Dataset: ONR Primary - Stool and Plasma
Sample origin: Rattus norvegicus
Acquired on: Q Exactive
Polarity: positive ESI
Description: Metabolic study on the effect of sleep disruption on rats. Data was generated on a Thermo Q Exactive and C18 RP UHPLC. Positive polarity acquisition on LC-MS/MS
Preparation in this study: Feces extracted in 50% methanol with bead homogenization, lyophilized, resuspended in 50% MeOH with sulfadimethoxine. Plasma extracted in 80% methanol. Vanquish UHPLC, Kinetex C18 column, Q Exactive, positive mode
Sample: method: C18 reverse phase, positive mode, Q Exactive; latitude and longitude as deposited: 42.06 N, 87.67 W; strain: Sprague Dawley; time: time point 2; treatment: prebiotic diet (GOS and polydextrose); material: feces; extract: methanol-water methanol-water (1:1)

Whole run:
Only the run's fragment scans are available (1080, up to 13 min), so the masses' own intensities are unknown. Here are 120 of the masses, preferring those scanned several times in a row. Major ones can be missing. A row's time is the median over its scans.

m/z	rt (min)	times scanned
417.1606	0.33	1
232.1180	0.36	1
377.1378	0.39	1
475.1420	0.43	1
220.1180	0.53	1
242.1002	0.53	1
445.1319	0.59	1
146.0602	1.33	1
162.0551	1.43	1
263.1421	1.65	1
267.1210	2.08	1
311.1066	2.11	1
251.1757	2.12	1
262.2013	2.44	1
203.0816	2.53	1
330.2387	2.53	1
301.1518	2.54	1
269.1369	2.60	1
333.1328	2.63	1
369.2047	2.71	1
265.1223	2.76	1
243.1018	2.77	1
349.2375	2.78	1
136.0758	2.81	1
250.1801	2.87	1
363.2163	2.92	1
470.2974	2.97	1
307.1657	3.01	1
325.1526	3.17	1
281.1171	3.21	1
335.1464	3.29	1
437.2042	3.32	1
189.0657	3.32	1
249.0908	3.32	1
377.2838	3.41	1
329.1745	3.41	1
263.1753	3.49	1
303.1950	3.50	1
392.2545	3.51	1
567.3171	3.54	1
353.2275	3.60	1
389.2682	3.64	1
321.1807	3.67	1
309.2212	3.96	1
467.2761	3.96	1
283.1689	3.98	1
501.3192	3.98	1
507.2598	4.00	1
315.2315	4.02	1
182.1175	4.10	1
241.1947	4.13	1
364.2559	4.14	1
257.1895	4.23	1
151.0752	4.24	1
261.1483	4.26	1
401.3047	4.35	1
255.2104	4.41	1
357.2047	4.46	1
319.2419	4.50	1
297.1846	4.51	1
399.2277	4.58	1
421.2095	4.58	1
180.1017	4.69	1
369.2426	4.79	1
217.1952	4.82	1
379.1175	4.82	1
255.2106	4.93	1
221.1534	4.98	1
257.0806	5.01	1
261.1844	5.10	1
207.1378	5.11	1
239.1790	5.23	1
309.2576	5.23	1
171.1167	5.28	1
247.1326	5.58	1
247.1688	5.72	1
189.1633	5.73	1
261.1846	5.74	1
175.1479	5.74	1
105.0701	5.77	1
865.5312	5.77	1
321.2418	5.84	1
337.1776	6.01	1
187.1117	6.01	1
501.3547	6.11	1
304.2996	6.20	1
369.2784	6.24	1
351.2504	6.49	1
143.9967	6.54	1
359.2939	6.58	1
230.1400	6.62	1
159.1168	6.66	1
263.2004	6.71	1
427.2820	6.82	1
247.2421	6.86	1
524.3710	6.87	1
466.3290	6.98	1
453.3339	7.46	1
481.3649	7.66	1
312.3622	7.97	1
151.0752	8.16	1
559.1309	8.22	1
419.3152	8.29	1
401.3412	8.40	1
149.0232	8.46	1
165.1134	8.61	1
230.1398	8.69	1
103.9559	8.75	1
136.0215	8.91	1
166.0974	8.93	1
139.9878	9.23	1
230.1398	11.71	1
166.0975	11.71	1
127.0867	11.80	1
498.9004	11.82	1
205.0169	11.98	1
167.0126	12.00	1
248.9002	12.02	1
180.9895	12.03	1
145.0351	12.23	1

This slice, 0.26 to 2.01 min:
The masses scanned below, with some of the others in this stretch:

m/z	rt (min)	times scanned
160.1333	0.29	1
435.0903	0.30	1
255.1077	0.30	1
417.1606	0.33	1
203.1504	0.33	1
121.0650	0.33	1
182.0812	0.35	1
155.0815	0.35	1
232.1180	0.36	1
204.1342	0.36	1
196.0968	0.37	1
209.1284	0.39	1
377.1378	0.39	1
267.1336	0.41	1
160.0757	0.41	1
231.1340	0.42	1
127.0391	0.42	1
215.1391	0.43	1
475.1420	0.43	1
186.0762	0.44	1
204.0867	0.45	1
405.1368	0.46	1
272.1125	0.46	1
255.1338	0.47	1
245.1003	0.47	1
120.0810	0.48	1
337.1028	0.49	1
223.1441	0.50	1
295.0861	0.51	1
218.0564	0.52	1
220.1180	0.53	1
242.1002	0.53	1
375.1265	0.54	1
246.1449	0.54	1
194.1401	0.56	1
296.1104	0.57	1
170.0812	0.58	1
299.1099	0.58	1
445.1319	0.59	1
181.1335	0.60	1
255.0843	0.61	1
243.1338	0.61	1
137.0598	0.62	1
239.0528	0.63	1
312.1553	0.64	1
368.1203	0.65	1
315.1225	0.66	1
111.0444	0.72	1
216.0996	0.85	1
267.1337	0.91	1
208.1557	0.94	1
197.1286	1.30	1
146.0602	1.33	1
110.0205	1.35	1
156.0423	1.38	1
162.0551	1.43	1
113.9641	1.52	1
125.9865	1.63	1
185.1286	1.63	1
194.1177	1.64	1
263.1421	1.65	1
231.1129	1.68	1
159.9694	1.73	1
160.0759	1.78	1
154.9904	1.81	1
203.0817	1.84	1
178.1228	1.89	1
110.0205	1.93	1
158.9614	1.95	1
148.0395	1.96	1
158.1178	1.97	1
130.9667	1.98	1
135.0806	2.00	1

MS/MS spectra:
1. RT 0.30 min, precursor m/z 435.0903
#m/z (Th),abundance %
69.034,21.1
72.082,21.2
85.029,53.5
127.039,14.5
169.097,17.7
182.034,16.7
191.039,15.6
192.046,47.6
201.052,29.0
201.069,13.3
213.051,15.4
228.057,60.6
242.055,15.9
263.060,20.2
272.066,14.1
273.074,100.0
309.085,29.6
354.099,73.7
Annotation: Fragments with one fitting formula: 169.097 C8H13N2O2+, 127.039 C6H7O3+, 85.029 C4H5O2+. Formula: undetermined. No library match.

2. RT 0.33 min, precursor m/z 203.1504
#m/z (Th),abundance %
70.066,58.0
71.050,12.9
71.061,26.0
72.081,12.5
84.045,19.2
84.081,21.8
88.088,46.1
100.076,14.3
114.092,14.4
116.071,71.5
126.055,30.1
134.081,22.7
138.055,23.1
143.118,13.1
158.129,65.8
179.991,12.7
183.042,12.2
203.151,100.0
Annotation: Tentatively Symmetric dimethylarginine, CN=C(NC)NCCCC(N)C(=O)O (C8H18N4O2, [M+H]+). Class: Carboxylic acids and derivatives.
Chance of each structure for C8H18N4O2 [M+H]+: Symmetric dimethylarginine, CN=C(NC)NCCCC(N)C(=O)O: 0.66 | other: 0.34
Peak assignments: m/z 203.151 C8H19N4O2+ (precursor) | m/z 158.129 C7H16N3O+ (CH3NO lost) | m/z 143.118 C7H15N2O+ (CH4N2O lost) | m/z 116.071 C5H10NO2+ (C3H9N3 lost) | m/z 114.092 C6H12NO+ (C2H7N3O lost) | m/z 100.076 C5H10NO+ (C3H9N3O lost) | m/z 88.088 C3H10N3+ (C5H9NO2 lost) | m/z 84.081 C5H10N+ (C3H9N3O2 lost) | m/z 84.045 C4H6NO+ (C4H13N3O lost) | m/z 72.081 C4H10N+ (C4H9N3O2 lost) | m/z 71.061 C3H7N2+ (C5H12N2O2 lost) | m/z 71.050 C4H7O+ (C4H12N4O lost) | m/z 70.066 C4H8N+ (C4H11N3O2 lost)

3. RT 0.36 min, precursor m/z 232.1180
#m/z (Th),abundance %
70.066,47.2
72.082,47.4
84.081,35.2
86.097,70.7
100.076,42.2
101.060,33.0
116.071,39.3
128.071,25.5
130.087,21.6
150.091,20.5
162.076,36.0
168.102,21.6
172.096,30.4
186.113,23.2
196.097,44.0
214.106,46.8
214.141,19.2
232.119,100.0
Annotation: C10H18NO5+; most likely C10H17NO5 as [M+H]+. No structure assigned.
Chance of each structure for C10H17NO5 [M+H]+: aminoadipic-acid-C4:0, CCCC(=O)NC(CCCC(=O)O)C(=O)O: 0.18 | other: 0.82
Peak assignments: m/z 232.119 C10H18NO5+ (precursor) | m/z 196.097 C10H14NO3+ (2 H2O lost) | m/z 186.113 C9H16NO3+ (CH2O2 lost) | m/z 172.096 C8H14NO3+ (C2H4O2 lost) | m/z 168.102 C9H14NO2+ (CH2O2 + H2O lost) | m/z 162.076 C6H12NO4+ (C4H6O lost) | m/z 150.091 C9H12NO+ | m/z 130.087 C6H12NO2+ (C4H6O3 lost) | m/z 128.071 C6H10NO2+ (C4H8O3 lost) | m/z 116.071 C5H10NO2+ (C5H8O3 lost) | m/z 101.060 C5H9O2+ (C5H9NO3 lost) | m/z 100.076 C5H10NO+ (C5H8O4 lost) | m/z 86.097 C5H12N+ (C5H6O5 lost) | m/z 84.081 C5H10N+ (C5H8O5 lost) | m/z 72.082 C4H10N+ (C6H8O5 lost) | m/z 70.066 C4H8N+ (C6H10O5 lost)

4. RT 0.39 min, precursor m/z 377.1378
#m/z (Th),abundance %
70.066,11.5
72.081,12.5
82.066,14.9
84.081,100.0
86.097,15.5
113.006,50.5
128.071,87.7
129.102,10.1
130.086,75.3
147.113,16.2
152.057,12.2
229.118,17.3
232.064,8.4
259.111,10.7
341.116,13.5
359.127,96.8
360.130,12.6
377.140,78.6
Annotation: Ranked ion formulas (unconfirmed): C15H25N2O7S+ 0.61. The first would be C15H24N2O7S as [M+H]+. If C15H25N2O7S+: assigned product ions: 359.127 C15H23N2O6S+, 341.116 C15H21N2O5S+, 259.111 C11H19N2O3S+, 232.064 C9H14NO4S+, 229.118 C10H17N2O4+, 147.113 C6H15N2O2+, 130.086 C6H12NO2+, 129.102 C6H13N2O+, 128.071 C6H10NO2+, 113.006 C5H5OS+, 86.097 C5H12N+, 84.081 C5H10N+, 82.066 C5H8N+, 72.081 C4H10N+, 70.066 C4H8N+. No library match.

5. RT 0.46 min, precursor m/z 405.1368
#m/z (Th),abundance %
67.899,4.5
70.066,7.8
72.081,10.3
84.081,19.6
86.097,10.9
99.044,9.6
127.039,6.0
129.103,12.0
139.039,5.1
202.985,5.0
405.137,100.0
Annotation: Fragments with one fitting formula: 129.103 C6H13N2O+, 127.039 C6H7O3+, 99.044 C5H7O2+, 86.097 C5H12N+, 84.081 C5H10N+, 70.066 C4H8N+. Commonly read as 86.097 (leucine or isoleucine immonium), 84.081 (lysine or pipecolate immonium), 70.066 (proline immonium), though other structures fit. Formula: undetermined. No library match.

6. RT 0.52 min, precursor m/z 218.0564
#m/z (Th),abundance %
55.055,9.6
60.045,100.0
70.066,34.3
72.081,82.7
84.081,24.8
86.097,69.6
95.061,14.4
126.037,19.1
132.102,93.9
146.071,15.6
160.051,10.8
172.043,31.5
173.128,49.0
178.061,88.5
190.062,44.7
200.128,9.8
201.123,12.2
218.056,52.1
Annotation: Best ion formula, uncertain: C10H8N3O3+. Another ion of the same compound would help confirm this.

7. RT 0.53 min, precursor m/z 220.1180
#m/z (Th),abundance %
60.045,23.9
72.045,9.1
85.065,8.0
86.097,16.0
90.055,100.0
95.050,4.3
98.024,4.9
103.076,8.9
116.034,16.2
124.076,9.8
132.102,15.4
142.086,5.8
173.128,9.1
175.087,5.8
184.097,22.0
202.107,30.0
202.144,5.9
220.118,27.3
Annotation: C9H17NO5, [M+H]+: pantothenic acid or an isomer (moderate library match). OCC(C)(C)C(O)C(=O)NCCC(=O)O. (Organooxygen compounds).
Peak assignments: m/z 220.118 C9H18NO5+ (precursor) | m/z 202.107 C9H16NO4+ (H2O lost) | m/z 184.097 C9H14NO3+ (2 H2O lost) | m/z 142.086 C7H12NO2+ (C2H6O3 lost) | m/z 124.076 C7H10NO+ | m/z 116.034 C4H6NO3+ (C5H12O2 lost) | m/z 103.076 C5H11O2+ (C4H7NO3 lost) | m/z 98.024 C4H4NO2+ | m/z 95.050 C6H7O+ | m/z 90.055 C3H8NO2+ (C6H10O3 lost) | m/z 86.097 C5H12N+ (C4H6O5 lost) | m/z 85.065 C5H9O+ (C4H9NO4 lost) | m/z 72.045 C3H6NO+ (C6H12O4 lost)

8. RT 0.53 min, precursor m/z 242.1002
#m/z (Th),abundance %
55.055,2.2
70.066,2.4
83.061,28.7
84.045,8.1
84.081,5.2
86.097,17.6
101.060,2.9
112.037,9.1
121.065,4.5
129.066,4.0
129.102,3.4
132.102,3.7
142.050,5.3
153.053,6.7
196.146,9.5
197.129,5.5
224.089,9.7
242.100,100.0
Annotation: Comes out with scan 7, and the two masses fit one molecule, C9H17NO5, as [M+H]+ there and [M+Na]+ here. That would make the ion C9H17NNaO5+.
Peak assignments: m/z 242.100 C9H17NNaO5+ (precursor) | m/z 224.089 C9H15NNaO4+ (H2O lost) | m/z 153.053 C6H10NaO3+ (C3H7NO2 lost) | m/z 142.050 C6H8NO3+ | m/z 132.102 C6H14NO2+ (C3H3NaO3 lost) | m/z 121.065 C8H9O+ | m/z 112.037 C3H7NNaO2+ (C6H10O3 lost) | m/z 101.060 C5H9O2+ (C4H8NNaO3 lost) | m/z 86.097 C5H12N+ (C4H5NaO5 lost) | m/z 84.081 C5H10N+ (C4H7NaO5 lost) | m/z 84.045 C4H6NO+ (C5H11NaO4 lost) | m/z 70.066 C4H8N+ (C5H9NaO5 lost) | m/z 55.055 C4H7+ (C5H10NNaO5 lost)

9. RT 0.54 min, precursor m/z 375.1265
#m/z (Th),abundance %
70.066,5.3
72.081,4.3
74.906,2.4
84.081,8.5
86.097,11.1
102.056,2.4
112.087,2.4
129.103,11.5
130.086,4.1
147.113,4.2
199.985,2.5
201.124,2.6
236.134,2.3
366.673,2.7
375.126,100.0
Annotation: Fragments with one fitting formula: 130.086 C6H12NO2+, 129.103 C6H13N2O+, 112.087 C5H10N3+, 102.056 C4H8NO2+, 86.097 C5H12N+, 84.081 C5H10N+. Commonly read as 86.097 (leucine or isoleucine immonium), 84.081 (lysine or pipecolate immonium), though other structures fit. Formula: undetermined. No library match.

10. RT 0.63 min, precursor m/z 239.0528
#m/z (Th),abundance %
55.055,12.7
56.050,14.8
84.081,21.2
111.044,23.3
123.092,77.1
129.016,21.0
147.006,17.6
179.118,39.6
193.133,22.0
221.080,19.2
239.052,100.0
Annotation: Fragments with one fitting formula: 111.044 C6H7O2+, 56.050 C3H6N+. Formula: undetermined. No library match.

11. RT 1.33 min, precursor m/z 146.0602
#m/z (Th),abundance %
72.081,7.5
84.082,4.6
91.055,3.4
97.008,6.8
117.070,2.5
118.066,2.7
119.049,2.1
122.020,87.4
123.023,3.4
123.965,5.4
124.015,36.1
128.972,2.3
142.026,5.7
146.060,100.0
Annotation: The ion is C9H8NO+. Some main peaks are unassigned, so the spectrum may be mixed.

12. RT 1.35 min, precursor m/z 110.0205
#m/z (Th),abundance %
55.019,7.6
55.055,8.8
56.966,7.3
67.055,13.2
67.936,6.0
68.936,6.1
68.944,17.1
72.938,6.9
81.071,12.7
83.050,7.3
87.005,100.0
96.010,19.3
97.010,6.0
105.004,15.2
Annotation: Likely inorganic or metal-containing ion. A better scan would help confirm this.

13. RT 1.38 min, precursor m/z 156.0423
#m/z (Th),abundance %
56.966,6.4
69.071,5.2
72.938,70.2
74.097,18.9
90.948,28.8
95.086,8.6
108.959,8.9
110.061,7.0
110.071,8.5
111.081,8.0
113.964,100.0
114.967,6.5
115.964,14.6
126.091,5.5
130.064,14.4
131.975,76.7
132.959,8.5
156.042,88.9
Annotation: Formula: undetermined. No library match.

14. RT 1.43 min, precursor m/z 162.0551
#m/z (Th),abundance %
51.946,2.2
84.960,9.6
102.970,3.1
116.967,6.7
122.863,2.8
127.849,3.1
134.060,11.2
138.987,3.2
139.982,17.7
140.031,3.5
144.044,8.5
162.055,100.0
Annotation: Best ion formula, uncertain: C9H8NO2+.

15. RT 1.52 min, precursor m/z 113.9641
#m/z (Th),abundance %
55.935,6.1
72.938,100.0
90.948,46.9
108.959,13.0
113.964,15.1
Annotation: Likely iron adduct ion: FeC2H4NO+.

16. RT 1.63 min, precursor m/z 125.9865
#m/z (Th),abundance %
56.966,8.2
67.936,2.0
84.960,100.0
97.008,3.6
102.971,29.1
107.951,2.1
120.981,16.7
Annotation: Likely calcium adduct ion: CaC3H4NO2+.

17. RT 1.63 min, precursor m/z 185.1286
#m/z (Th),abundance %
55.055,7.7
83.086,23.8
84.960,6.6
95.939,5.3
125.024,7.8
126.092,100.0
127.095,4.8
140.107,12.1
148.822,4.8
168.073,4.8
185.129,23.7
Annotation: C9H17N2O2+; most likely C9H16N2O2 as [M+H]+. No structure assigned.
Peak assignments: m/z 185.129 C9H17N2O2+ (precursor) | m/z 140.107 C8H14NO+ (CH3NO lost) | m/z 126.092 C7H12NO+ (C2H5NO lost) | m/z 83.086 C6H11+ (C3H6N2O2 lost) | m/z 55.055 C4H7+ (C5H10N2O2 lost)

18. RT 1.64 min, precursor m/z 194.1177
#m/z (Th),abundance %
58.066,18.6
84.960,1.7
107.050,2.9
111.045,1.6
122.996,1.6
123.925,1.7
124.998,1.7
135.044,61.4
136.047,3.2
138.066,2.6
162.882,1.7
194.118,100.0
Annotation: Tentatively (4-carboxyphenyl)methyl-trimethylazanium, C[N+](C)(C)Cc1ccc(C(=O)O)cc1 (C11H16NO2, [M]+).
Chance of each structure for C11H16NO2 [M]+: (4-carboxyphenyl)methyl-trimethylazanium, C[N+](C)(C)Cc1ccc(C(=O)O)cc1: 0.57 | (3-carboxyphenyl)methyl-trimethylazanium, C[N+](C)(C)Cc1cccc(C(=O)O)c1: 0.06 | other: 0.37
Peak assignments: m/z 194.118 C11H16NO2+ (precursor) | m/z 135.044 C8H7O2+ (C3H9N lost) | m/z 107.050 C7H7O+ (C4H9NO lost) | m/z 58.066 C3H8N+ (C8H8O2 lost)

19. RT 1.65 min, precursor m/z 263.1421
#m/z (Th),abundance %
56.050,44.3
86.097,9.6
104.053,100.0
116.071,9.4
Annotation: C11H23N2O3S+; most likely C11H22N2O3S as [M+H]+. No structure assigned. Class: Carboxylic acids and derivatives.
Chance of each structure for C11H22N2O3S [M+H]+: Met-Leu, CSCCC(N)C(=O)NC(CC(C)C)C(=O)O: 0.09 | methionylisoleucine, CCC(C)C(NC(=O)C(N)CCSC)C(=O)O: 0.08 | other: 0.83
Peak assignments: m/z 116.071 C5H10NO2+ (C6H13NOS lost) | m/z 104.053 C4H10NS+ (C7H13NO3 lost) | m/z 86.097 C5H12N+ (C6H11NO3S lost) | m/z 56.050 C3H6N+

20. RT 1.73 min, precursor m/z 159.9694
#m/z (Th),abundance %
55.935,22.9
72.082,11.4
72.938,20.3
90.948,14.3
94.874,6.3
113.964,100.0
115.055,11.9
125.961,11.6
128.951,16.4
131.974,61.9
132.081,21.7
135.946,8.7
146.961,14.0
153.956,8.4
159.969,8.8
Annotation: Likely inorganic or metal-containing ion.

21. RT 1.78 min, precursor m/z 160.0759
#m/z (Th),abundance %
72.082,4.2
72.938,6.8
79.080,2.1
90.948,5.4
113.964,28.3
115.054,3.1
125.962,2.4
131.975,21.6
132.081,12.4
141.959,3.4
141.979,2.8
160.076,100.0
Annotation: The ion is C10H10NO+.

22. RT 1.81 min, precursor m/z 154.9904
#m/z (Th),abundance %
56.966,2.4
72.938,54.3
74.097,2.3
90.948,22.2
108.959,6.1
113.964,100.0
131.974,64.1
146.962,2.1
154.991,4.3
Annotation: Likely inorganic or metal-containing ion.

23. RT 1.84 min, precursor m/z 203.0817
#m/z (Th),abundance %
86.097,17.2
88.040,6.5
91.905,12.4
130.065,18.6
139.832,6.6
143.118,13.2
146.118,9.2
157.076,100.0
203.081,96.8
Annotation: C11H11N2O2+; most likely C11H10N2O2 as [M+H]+. No structure assigned. A better scan would help confirm this.
Peak assignments: m/z 203.081 C11H11N2O2+ (precursor) | m/z 157.076 C10H9N2+ (CH2O2 lost) | m/z 130.065 C9H8N+ (C2H3NO2 lost) | m/z 88.040 C3H6NO2+ (C8H5N lost)

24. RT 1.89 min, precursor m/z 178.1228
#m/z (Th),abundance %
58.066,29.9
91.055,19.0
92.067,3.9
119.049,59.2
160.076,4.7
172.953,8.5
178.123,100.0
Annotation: The ion is C11H16NO+.
Chance of each structure for C11H16NO [M]+: (3-formylphenyl)methyl-trimethylazanium, C[N+](C)(C)Cc1cccc(C=O)c1: 0.34 | (2-formylphenyl)methyl-trimethylazanium, C[N+](C)(C)Cc1ccccc1C=O: 0.27 | trimethyl(phenacyl)azanium, C[N+](C)(C)CC(=O)c1ccccc1: 0.16 | (4-formylphenyl)methyl-trimethylazanium, C[N+](C)(C)Cc1ccc(C=O)cc1: 0.04 | other: 0.19
Peak assignments: m/z 178.123 C11H16NO+ (precursor) | m/z 119.049 C8H7O+ (C3H9N lost) | m/z 91.055 C7H7+ (C4H9NO lost) | m/z 58.066 C3H8N+ (C8H8O lost)

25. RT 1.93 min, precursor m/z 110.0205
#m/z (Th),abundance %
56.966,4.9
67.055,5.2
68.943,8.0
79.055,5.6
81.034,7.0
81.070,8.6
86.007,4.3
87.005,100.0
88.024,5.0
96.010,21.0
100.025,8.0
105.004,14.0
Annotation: Likely inorganic or metal-containing ion.

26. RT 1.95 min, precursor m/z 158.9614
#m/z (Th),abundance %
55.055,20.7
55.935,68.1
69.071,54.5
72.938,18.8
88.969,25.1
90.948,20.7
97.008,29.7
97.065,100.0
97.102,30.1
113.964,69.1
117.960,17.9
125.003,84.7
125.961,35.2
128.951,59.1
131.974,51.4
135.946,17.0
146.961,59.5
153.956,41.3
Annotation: Likely salt cluster ion.

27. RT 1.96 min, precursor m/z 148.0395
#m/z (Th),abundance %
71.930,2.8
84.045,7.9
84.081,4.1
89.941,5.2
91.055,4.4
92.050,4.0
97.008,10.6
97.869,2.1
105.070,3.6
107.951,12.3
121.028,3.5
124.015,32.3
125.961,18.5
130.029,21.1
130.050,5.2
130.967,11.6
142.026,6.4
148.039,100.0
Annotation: The ion is C8H6NO2+.

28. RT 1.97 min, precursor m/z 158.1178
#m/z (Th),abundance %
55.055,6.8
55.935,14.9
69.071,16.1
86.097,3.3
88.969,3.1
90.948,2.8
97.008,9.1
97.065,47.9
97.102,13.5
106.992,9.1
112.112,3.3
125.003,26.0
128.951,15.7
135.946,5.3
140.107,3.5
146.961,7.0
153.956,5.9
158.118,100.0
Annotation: The ion is C8H16NO2+.

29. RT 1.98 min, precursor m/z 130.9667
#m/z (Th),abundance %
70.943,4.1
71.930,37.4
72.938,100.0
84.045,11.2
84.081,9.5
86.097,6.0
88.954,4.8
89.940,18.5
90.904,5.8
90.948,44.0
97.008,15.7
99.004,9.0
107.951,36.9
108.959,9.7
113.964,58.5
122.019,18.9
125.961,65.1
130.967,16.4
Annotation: Likely inorganic or metal-containing ion.

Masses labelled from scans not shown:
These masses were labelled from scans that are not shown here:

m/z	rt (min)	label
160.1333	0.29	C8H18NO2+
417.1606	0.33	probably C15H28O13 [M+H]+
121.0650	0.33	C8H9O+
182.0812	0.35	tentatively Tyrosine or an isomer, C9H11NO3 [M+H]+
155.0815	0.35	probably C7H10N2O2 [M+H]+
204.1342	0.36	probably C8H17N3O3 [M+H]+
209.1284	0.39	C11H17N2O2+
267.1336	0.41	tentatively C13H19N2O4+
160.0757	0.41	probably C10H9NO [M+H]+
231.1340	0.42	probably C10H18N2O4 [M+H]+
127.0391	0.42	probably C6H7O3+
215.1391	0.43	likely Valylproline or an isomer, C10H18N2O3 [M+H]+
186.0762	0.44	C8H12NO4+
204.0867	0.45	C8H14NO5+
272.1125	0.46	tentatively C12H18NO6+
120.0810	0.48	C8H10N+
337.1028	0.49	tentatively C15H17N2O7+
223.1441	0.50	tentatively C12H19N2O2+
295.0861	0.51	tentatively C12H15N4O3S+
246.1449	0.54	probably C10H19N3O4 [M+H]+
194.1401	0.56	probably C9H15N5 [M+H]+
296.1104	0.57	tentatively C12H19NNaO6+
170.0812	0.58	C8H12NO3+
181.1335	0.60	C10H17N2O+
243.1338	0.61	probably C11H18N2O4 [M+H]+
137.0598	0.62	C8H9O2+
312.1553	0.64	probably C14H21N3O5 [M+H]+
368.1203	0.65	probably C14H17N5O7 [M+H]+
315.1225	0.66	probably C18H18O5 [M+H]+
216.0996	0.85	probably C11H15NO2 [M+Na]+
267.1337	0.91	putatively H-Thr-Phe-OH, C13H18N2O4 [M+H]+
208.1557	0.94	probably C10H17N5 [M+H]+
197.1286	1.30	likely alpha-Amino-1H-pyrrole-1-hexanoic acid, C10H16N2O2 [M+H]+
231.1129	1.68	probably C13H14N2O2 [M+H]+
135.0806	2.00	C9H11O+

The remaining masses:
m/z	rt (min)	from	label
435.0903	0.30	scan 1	unlabelled
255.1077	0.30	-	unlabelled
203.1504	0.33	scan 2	tentatively Symmetric dimethylarginine, C8H18N4O2 [M+H]+
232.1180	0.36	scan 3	probably C10H17NO5 [M+H]+
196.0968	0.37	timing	probably [M+H-2H2O]+ of the molecule that gives 232.1180 (C10H17NO5)
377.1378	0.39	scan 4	unlabelled
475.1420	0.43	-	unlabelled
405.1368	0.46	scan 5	unlabelled
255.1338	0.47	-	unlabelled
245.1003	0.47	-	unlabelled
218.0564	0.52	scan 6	tentatively C10H8N3O3+
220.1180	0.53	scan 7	tentatively pantothenic acid or an isomer, C9H17NO5 [M+H]+
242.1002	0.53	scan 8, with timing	probably [M+Na]+ of the molecule that gives 220.1180 (tentatively pantothenic acid or an isomer)
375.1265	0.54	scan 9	unlabelled
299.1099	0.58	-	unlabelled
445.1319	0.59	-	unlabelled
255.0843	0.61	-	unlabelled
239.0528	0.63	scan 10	unlabelled
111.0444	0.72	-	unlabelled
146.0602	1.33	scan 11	probably C9H8NO+ (the spectrum may be mixed)
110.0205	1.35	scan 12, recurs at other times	probably an inorganic or metal-containing ion (perhaps background, or a peak's tail)
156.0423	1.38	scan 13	unlabelled
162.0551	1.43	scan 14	tentatively C9H8NO2+
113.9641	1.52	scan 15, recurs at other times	probably an iron adduct ion (perhaps background, or a peak's tail)
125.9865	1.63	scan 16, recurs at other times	probably a calcium adduct ion (perhaps background, or a peak's tail)
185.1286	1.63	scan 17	probably C9H16N2O2 [M+H]+
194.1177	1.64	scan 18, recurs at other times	tentatively (4-carboxyphenyl)methyl-trimethylazanium, C11H16NO2 [M]+, usually a lab contaminant (perhaps background, or a peak's tail)
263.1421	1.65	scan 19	probably C11H22N2O3S [M+H]+
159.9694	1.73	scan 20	probably an inorganic or metal-containing ion
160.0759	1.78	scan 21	probably C10H10NO+
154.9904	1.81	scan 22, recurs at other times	probably an inorganic or metal-containing ion (perhaps background, or a peak's tail)
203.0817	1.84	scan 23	probably C11H10N2O2 [M+H]+
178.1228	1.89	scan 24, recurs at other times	C11H16NO+ (perhaps background, or a peak's tail)
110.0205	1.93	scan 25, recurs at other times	probably an inorganic or metal-containing ion (perhaps background, or a peak's tail)
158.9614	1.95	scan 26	probably a salt cluster ion
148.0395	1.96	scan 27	probably C8H6NO2+
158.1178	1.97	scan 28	probably C8H16NO2+
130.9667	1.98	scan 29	probably an inorganic or metal-containing ion

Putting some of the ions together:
- At 0.36 min, 2 masses probably come from one molecule, C10H17NO5: 232.1180 [M+H]+ and 196.0968 [M+H-2H2O]+.
- At 0.53 min, 2 masses probably come from one molecule, tentatively pantothenic acid or an isomer (C9H17NO5): 220.1180 [M+H]+ and 242.1002 [M+Na]+.